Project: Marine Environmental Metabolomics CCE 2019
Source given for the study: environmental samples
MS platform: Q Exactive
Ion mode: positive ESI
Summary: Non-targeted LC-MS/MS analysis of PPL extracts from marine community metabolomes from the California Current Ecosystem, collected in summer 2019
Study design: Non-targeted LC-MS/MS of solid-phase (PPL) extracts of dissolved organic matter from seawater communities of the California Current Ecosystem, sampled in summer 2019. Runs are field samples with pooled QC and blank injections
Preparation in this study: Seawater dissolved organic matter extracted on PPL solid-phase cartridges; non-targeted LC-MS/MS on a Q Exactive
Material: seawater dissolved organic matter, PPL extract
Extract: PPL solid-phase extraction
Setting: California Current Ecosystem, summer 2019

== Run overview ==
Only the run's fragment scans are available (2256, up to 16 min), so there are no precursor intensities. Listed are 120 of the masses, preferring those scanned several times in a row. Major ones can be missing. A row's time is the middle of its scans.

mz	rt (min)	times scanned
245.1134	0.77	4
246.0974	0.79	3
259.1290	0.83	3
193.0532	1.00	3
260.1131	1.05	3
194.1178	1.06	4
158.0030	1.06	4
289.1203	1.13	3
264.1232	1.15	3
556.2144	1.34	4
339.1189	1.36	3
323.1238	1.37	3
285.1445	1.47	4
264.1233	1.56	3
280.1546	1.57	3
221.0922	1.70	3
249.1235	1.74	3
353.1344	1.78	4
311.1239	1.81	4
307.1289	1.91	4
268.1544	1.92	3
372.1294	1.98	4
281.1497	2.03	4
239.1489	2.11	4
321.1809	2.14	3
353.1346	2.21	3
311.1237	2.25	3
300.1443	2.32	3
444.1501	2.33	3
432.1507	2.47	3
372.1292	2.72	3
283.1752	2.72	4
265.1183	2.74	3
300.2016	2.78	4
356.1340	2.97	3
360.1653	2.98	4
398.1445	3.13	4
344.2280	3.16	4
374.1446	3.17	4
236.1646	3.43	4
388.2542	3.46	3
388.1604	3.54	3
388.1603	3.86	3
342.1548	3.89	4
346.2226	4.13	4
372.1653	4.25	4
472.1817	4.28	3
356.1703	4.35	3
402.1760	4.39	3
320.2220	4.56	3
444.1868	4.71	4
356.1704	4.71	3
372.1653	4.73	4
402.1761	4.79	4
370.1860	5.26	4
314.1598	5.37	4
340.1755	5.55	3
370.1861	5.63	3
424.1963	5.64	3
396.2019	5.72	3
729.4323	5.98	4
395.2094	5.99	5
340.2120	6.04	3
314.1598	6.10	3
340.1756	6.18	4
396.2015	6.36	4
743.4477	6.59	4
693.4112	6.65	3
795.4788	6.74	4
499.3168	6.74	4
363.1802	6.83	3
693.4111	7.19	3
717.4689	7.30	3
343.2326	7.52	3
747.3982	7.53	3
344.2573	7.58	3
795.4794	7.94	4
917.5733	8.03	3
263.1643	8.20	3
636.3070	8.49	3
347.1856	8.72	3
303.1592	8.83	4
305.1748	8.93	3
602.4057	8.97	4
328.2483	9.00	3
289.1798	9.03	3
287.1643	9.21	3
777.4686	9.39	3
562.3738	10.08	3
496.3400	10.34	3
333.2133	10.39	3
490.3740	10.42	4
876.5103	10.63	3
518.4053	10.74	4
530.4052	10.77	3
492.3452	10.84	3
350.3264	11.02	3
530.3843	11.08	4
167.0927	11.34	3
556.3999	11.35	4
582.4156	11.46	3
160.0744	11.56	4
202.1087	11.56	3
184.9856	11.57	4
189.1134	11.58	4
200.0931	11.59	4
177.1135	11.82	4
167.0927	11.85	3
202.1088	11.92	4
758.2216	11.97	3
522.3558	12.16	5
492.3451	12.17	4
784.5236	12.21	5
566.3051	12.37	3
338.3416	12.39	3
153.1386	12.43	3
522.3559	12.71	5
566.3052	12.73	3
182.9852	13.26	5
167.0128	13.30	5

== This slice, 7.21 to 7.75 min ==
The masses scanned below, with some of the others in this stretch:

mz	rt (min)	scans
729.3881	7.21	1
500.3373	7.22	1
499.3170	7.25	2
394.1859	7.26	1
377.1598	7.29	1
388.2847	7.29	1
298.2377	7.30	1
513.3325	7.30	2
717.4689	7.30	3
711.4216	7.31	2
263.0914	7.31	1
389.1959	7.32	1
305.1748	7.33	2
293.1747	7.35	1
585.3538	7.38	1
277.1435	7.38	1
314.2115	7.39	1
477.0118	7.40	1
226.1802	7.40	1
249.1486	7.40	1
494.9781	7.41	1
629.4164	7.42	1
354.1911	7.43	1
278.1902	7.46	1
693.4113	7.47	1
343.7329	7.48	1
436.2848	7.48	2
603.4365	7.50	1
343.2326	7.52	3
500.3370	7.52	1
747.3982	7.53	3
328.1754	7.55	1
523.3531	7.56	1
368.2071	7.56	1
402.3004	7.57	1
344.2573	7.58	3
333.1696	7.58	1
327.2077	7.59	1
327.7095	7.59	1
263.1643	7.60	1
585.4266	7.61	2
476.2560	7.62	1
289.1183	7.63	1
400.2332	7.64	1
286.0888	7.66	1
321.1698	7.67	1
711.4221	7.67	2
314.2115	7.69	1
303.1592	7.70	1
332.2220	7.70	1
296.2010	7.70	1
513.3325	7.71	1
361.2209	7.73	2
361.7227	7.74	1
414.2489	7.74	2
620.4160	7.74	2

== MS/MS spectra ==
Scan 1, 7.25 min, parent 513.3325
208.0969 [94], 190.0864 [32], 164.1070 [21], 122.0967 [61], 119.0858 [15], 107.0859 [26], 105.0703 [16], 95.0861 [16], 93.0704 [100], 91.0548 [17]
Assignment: Best ion formula, uncertain: C30H45N2O5+.
Assigned peaks:
91.0548 C7H7+
93.0704 C7H9+
95.0861 C7H11+
105.0703 C8H9+
107.0859 C8H11+
119.0858 C9H11+
122.0967 C8H12N+
164.1070 C10H14NO+
190.0864 C11H12NO2+
208.0969 C11H14NO3+

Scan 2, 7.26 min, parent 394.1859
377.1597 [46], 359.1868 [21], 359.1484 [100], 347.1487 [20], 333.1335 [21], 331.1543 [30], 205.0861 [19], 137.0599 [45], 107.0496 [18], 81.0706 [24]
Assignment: Ion C20H28NO7+, likely [M+NH4]+ of C20H24O7; structure open.
Assigned peaks:
81.0706 C6H9+
107.0496 C7H7O+
137.0599 C8H9O2+
205.0861 C12H13O3+
331.1543 C19H23O5+
333.1335 C18H21O6+
377.1597 C20H25O7+

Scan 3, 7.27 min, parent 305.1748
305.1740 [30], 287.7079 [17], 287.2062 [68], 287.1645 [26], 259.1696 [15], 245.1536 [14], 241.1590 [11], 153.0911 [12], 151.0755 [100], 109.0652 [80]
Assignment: Composition C18H25O4+; not identified further.
Assigned peaks:
109.0652 C7H9O+
151.0755 C9H11O2+
153.0911 C9H13O2+
241.1590 C17H21O+
245.1536 C16H21O2+
259.1696 C17H23O2+
287.1645 C18H23O3+
305.1740 precursor

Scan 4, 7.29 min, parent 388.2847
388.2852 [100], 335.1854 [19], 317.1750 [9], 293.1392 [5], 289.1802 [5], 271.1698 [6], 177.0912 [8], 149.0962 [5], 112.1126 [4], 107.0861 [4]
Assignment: Best ion formula, uncertain: C24H38NO3+.
Assigned peaks:
107.0861 C8H11+
112.1126 C7H14N+
149.0962 C10H13O+
177.0912 C11H13O2+
271.1698 C18H23O2+
289.1802 C18H25O3+
388.2852 precursor

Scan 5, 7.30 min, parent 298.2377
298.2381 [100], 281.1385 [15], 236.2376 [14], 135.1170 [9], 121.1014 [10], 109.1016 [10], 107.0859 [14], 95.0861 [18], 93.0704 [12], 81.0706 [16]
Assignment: Composition C17H32NO3+; not identified further.
Assigned peaks:
81.0706 C6H9+
93.0704 C7H9+
95.0861 C7H11+
107.0859 C8H11+
109.1016 C8H13+
121.1014 C9H13+
135.1170 C10H15+
236.2376 C16H30N+
298.2381 precursor

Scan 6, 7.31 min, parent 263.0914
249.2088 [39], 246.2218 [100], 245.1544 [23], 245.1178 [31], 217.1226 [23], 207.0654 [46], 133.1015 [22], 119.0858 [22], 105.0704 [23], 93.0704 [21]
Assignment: Best ion formula, uncertain: C14H15O5+.
Assigned peaks:
93.0704 C7H9+
105.0704 C8H9+
119.0858 C9H11+
207.0654 C11H11O4+

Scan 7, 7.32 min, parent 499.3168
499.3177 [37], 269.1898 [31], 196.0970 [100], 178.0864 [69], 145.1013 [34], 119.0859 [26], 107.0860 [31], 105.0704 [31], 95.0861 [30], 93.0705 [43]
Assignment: Best ion formula, uncertain: C29H43N2O5+. This scan alone may not settle the call.
Assigned peaks:
93.0705 C7H9+
95.0861 C7H11+
105.0704 C8H9+
107.0860 C8H11+
119.0859 C9H11+
178.0864 C10H12NO2+
196.0970 C10H14NO3+
499.3177 precursor

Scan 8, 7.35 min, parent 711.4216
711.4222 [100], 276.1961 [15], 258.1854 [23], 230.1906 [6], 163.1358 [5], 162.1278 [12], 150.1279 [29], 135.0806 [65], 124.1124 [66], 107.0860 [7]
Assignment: Candidate ion formulas, none certain: C40H59N2O9+ 0.54. The first would be C40H58N2O9 as [M+H]+. If C40H59N2O9+: peaks explained: 276.1961 C17H26NO2+, 258.1854 C17H24NO+, 230.1906 C16H24N+, 162.1278 C11H16N+, 150.1279 C10H16N+, 135.0806 C9H11O+, 124.1124 C8H14N+, 107.0860 C8H11+. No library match.

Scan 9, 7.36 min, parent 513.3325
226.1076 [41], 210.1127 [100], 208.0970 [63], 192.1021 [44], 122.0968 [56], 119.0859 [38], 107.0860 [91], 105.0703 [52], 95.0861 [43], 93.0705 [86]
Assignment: Best ion formula, uncertain: C30H45N2O5+.
Assigned peaks:
93.0705 C7H9+
95.0861 C7H11+
105.0703 C8H9+
107.0860 C8H11+
119.0859 C9H11+
122.0968 C8H12N+
192.1021 C11H14NO2+
208.0970 C11H14NO3+
210.1127 C11H16NO3+
226.1076 C11H16NO4+

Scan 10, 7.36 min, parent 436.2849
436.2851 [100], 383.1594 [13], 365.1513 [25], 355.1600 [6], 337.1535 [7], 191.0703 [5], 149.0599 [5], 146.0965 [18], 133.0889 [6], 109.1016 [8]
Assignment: Best ion formula, uncertain: C28H38NO3+. Another ion of the same compound would help confirm this.

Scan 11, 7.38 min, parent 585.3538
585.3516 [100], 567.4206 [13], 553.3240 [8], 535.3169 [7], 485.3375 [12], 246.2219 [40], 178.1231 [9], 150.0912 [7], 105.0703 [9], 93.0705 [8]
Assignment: Fragments with one fitting formula: 105.0703 C8H9+, 93.0705 C7H9+. No formula scored well. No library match.

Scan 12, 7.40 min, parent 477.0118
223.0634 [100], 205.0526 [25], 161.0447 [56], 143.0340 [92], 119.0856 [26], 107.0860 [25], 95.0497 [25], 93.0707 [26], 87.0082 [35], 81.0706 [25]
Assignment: Fragments with one fitting formula: 119.0856 C9H11+, 107.0860 C8H11+, 95.0497 C6H7O+, 93.0707 C7H9+, 87.0082 C3H3O3+, 81.0706 C6H9+. No formula scored well. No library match.

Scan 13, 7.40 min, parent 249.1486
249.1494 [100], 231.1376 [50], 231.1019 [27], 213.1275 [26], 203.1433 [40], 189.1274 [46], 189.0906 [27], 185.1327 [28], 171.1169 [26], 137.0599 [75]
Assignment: Ion C15H21O3+, likely [M+H]+ of C15H20O3; structure open.
Assigned peaks:
137.0599 C8H9O2+
171.1169 C13H15+
185.1327 C14H17+
189.1274 C13H17O+
203.1433 C14H19O+
213.1275 C15H17O+
249.1494 precursor

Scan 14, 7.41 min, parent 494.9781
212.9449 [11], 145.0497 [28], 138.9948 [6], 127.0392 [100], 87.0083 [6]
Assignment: Fragments with one fitting formula: 127.0392 C6H7O3+, 87.0083 C3H3O3+. No formula scored well. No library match.

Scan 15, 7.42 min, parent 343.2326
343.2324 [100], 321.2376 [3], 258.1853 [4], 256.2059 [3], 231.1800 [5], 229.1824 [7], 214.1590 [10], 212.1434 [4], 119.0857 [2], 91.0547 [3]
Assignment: Fragments with one fitting formula: 119.0857 C9H11+, 91.0547 C7H7+. No formula scored well. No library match.

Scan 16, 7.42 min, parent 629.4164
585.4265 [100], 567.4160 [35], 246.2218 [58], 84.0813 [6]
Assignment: Best ion formula, uncertain: C36H57N2O7+.
Assigned peaks:
84.0813 C5H10N+
246.2218 C17H28N+
567.4160 C35H55N2O4+
585.4265 C35H57N2O5+

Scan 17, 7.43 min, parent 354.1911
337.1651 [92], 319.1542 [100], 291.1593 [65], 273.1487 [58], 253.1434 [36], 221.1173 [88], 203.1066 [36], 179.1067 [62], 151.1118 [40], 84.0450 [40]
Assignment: Composition C18H28NO6+; not identified further.
Assigned peaks:
151.1118 C10H15O+
179.1067 C11H15O2+
203.1066 C13H15O2+
221.1173 C13H17O3+
273.1487 C17H21O3+
291.1593 C17H23O4+
319.1542 C18H23O5+
337.1651 C18H25O6+

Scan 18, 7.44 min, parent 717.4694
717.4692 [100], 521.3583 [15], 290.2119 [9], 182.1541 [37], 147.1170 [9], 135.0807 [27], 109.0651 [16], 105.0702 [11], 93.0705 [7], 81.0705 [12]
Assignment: Fragments with one fitting formula: 147.1170 C11H15+, 135.0807 C9H11O+, 109.0651 C7H9O+, 105.0702 C8H9+, 93.0705 C7H9+, 81.0705 C6H9+. Candidate ion formulas, none certain: C40H65N2O9+ 0.37. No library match.

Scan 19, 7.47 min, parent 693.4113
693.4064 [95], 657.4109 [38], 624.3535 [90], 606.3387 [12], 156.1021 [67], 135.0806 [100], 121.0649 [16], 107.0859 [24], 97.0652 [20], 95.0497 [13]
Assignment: Fragments with one fitting formula: 135.0806 C9H11O+, 121.0649 C8H9O+, 107.0859 C8H11+, 97.0652 C6H9O+, 95.0497 C6H7O+. Candidate ion formulas, none certain: C32H61N4O10S+ 0.30. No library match.

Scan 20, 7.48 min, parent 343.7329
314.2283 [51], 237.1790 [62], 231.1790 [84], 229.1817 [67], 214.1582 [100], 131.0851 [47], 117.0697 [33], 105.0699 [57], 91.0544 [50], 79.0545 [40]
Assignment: Fragments with one fitting formula: 105.0699 C8H9+, 91.0544 C7H7+, 79.0545 C6H7+. No formula scored well. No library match.

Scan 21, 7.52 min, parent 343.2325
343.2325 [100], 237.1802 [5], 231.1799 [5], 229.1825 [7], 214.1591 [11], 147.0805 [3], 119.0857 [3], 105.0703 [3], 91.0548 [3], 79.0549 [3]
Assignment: Fragments with one fitting formula: 119.0857 C9H11+, 105.0703 C8H9+, 91.0548 C7H7+, 79.0549 C6H7+. No formula scored well. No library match.

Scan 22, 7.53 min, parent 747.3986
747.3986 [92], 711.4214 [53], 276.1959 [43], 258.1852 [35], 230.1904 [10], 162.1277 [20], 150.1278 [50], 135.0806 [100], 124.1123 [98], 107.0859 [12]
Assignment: Fragments with one fitting formula: 162.1277 C11H16N+, 150.1278 C10H16N+, 135.0806 C9H11O+, 124.1123 C8H14N+, 107.0859 C8H11+. No formula scored well. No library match.

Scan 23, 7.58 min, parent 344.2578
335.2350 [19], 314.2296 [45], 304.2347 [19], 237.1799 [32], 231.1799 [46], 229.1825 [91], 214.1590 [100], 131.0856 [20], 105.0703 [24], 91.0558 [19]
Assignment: Ion C22H34NO2+, likely [M+H]+ of C22H33NO2; structure open. This scan alone may not settle the call.
Assigned peaks:
105.0703 C8H9+
131.0856 C10H11+
214.1590 C15H20N+
229.1825 C16H23N+•

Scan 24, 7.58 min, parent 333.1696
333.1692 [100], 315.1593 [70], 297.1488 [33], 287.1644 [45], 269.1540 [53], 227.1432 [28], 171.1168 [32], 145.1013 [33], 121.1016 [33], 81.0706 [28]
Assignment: Composition C19H25O5+; not identified further.
Assigned peaks:
81.0706 C6H9+
121.1016 C9H13+
171.1168 C13H15+
227.1432 C16H19O+
269.1540 C18H21O2+
287.1644 C18H23O3+
297.1488 C19H21O3+
315.1593 C19H23O4+
333.1692 precursor

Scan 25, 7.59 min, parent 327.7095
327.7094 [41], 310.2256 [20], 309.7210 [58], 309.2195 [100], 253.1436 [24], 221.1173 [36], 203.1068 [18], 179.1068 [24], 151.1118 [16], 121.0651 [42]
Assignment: Fragments with one fitting formula: 121.0651 C8H9O+. No formula scored well. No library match.

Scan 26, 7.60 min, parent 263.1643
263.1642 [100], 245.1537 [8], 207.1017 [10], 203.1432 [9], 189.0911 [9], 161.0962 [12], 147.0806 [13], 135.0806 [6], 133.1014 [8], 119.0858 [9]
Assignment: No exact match. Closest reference: artemisinin, CC1CCC2C(C)C(=O)OC3OC4(C)CCC1C32OO4 ([M+H-H2O]+ 265.1434), shifted by -1.9793 (+CH2 -O). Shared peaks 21, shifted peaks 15. That gives C16H23O3+. The formula is firmer than the structure.
Assigned peaks:
119.0858 C9H11+
135.0806 C9H11O+
147.0806 C10H11O+
161.0962 C11H13O+
189.0911 C12H13O2+
203.1432 C14H19O+
207.1017 C12H15O3+
245.1537 C16H21O2+
263.1642 precursor

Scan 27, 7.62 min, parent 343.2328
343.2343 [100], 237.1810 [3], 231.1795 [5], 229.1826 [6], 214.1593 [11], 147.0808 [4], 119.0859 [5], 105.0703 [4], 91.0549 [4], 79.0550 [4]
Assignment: Fragments with one fitting formula: 119.0859 C9H11+, 105.0703 C8H9+, 91.0549 C7H7+, 79.0550 C6H7+. No formula scored well. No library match.

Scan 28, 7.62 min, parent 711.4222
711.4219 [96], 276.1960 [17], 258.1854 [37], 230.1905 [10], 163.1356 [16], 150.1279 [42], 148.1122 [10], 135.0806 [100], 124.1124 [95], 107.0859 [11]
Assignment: Fragments with one fitting formula: 150.1279 C10H16N+, 148.1122 C10H14N+, 135.0806 C9H11O+, 124.1124 C8H14N+, 107.0859 C8H11+. Candidate ion formulas, none certain: C40H59N2O9+ 0.49. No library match.

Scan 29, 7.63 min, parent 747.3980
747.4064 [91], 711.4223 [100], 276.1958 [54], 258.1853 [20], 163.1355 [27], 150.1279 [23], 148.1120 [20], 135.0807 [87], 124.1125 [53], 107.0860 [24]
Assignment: Mass differences fit HCl to 711.4223. Fragments with one fitting formula: 150.1279 C10H16N+, 135.0807 C9H11O+, 124.1125 C8H14N+, 107.0860 C8H11+. No formula scored well. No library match.

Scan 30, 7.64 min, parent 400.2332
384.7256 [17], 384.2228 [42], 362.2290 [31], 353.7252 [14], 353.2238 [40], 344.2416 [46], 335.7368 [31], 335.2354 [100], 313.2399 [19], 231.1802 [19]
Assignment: No formula scored well. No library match.

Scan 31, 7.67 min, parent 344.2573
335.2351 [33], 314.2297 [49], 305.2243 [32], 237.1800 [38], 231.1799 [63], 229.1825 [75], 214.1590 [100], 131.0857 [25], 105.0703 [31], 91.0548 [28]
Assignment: Best ion formula, uncertain: C22H34NO2+. This scan alone may not settle the call.
Assigned peaks:
91.0548 C7H7+
105.0703 C8H9+
131.0857 C10H11+
214.1590 C15H20N+
229.1825 C16H23N+•

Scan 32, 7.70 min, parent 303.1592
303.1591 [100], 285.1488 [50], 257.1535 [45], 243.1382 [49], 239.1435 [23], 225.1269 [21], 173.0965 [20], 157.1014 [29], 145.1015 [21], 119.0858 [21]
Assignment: Composition C18H23O4+; not identified further.
Assigned peaks:
119.0858 C9H11+
157.1014 C12H13+
173.0965 C12H13O+
239.1435 C17H19O+
243.1382 C16H19O2+
285.1488 C18H21O3+
303.1591 precursor

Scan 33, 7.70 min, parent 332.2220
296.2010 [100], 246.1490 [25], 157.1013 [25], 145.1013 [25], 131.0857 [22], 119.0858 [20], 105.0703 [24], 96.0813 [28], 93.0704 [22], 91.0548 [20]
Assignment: Composition C20H30NO3+; not identified further.
Assigned peaks:
91.0548 C7H7+
93.0704 C7H9+
96.0813 C6H10N+
105.0703 C8H9+
119.0858 C9H11+
131.0857 C10H11+
157.1013 C12H13+
246.1490 C15H20NO2+
296.2010 C20H26NO+

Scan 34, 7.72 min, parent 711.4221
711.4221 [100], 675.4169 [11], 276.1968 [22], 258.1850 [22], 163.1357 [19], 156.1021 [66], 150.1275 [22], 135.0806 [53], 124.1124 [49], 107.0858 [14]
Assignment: Fragments with one fitting formula: 156.1021 C8H14NO2+, 135.0806 C9H11O+, 124.1124 C8H14N+, 107.0858 C8H11+. No formula scored well. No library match.

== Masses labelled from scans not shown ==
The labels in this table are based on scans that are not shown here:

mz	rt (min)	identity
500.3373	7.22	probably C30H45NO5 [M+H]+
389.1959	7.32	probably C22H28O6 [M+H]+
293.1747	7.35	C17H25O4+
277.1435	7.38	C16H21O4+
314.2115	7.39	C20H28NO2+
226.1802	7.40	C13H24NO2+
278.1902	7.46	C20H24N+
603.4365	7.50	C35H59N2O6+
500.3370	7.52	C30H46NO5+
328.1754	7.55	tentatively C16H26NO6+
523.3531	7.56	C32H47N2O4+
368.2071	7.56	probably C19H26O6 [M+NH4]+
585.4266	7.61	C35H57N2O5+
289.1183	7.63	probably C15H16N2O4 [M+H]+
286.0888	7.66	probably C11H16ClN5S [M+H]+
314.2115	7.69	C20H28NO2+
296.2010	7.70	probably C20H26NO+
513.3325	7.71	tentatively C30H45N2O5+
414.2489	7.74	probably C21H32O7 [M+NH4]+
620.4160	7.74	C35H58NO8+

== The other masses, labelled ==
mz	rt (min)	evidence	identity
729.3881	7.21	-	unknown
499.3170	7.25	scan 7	tentatively C29H43N2O5+
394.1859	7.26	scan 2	probably C20H24O7 [M+NH4]+
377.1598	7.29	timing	probably [M+H]+ of the molecule that gives 394.1859 (C20H24O7)
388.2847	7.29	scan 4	tentatively C24H38NO3+
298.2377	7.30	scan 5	C17H32NO3+
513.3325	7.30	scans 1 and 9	tentatively C30H45N2O5+
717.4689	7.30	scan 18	unknown
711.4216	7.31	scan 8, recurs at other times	unknown (perhaps background, or a peak's tail)
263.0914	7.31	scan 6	tentatively C14H15O5+
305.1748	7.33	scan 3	C18H25O4+
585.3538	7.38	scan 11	unknown
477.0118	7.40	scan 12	unknown
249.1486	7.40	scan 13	probably C15H20O3 [M+H]+
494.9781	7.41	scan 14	unknown
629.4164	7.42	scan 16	tentatively C36H57N2O7+
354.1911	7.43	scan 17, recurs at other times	C18H28NO6+ (perhaps background, or a peak's tail)
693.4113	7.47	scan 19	unknown
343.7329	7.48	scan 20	unknown
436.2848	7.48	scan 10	tentatively C28H38NO3+
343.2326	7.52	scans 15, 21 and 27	unknown
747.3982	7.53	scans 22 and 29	unknown
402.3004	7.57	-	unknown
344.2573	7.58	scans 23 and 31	probably C22H33NO2 [M+H]+
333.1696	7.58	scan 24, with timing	probably [M+H-H2O]+ of the molecule that gives 368.2071 (C19H26O6)
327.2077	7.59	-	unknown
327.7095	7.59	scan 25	unknown
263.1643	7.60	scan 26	C16H23O3+
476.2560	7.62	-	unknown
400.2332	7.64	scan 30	unknown
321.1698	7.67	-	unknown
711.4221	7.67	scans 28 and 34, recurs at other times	unknown (perhaps background, or a peak's tail)
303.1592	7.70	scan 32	C18H23O4+
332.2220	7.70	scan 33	C20H30NO3+
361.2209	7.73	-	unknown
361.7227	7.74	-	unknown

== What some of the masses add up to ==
- At 7.26 min, 2 masses probably come from one molecule, C20H24O7: 394.1859 [M+NH4]+ and 377.1598 [M+H]+.
- At 7.56 min, 2 masses probably come from one molecule, C19H26O6: 368.2071 [M+NH4]+ and 333.1696 [M+H-H2O]+.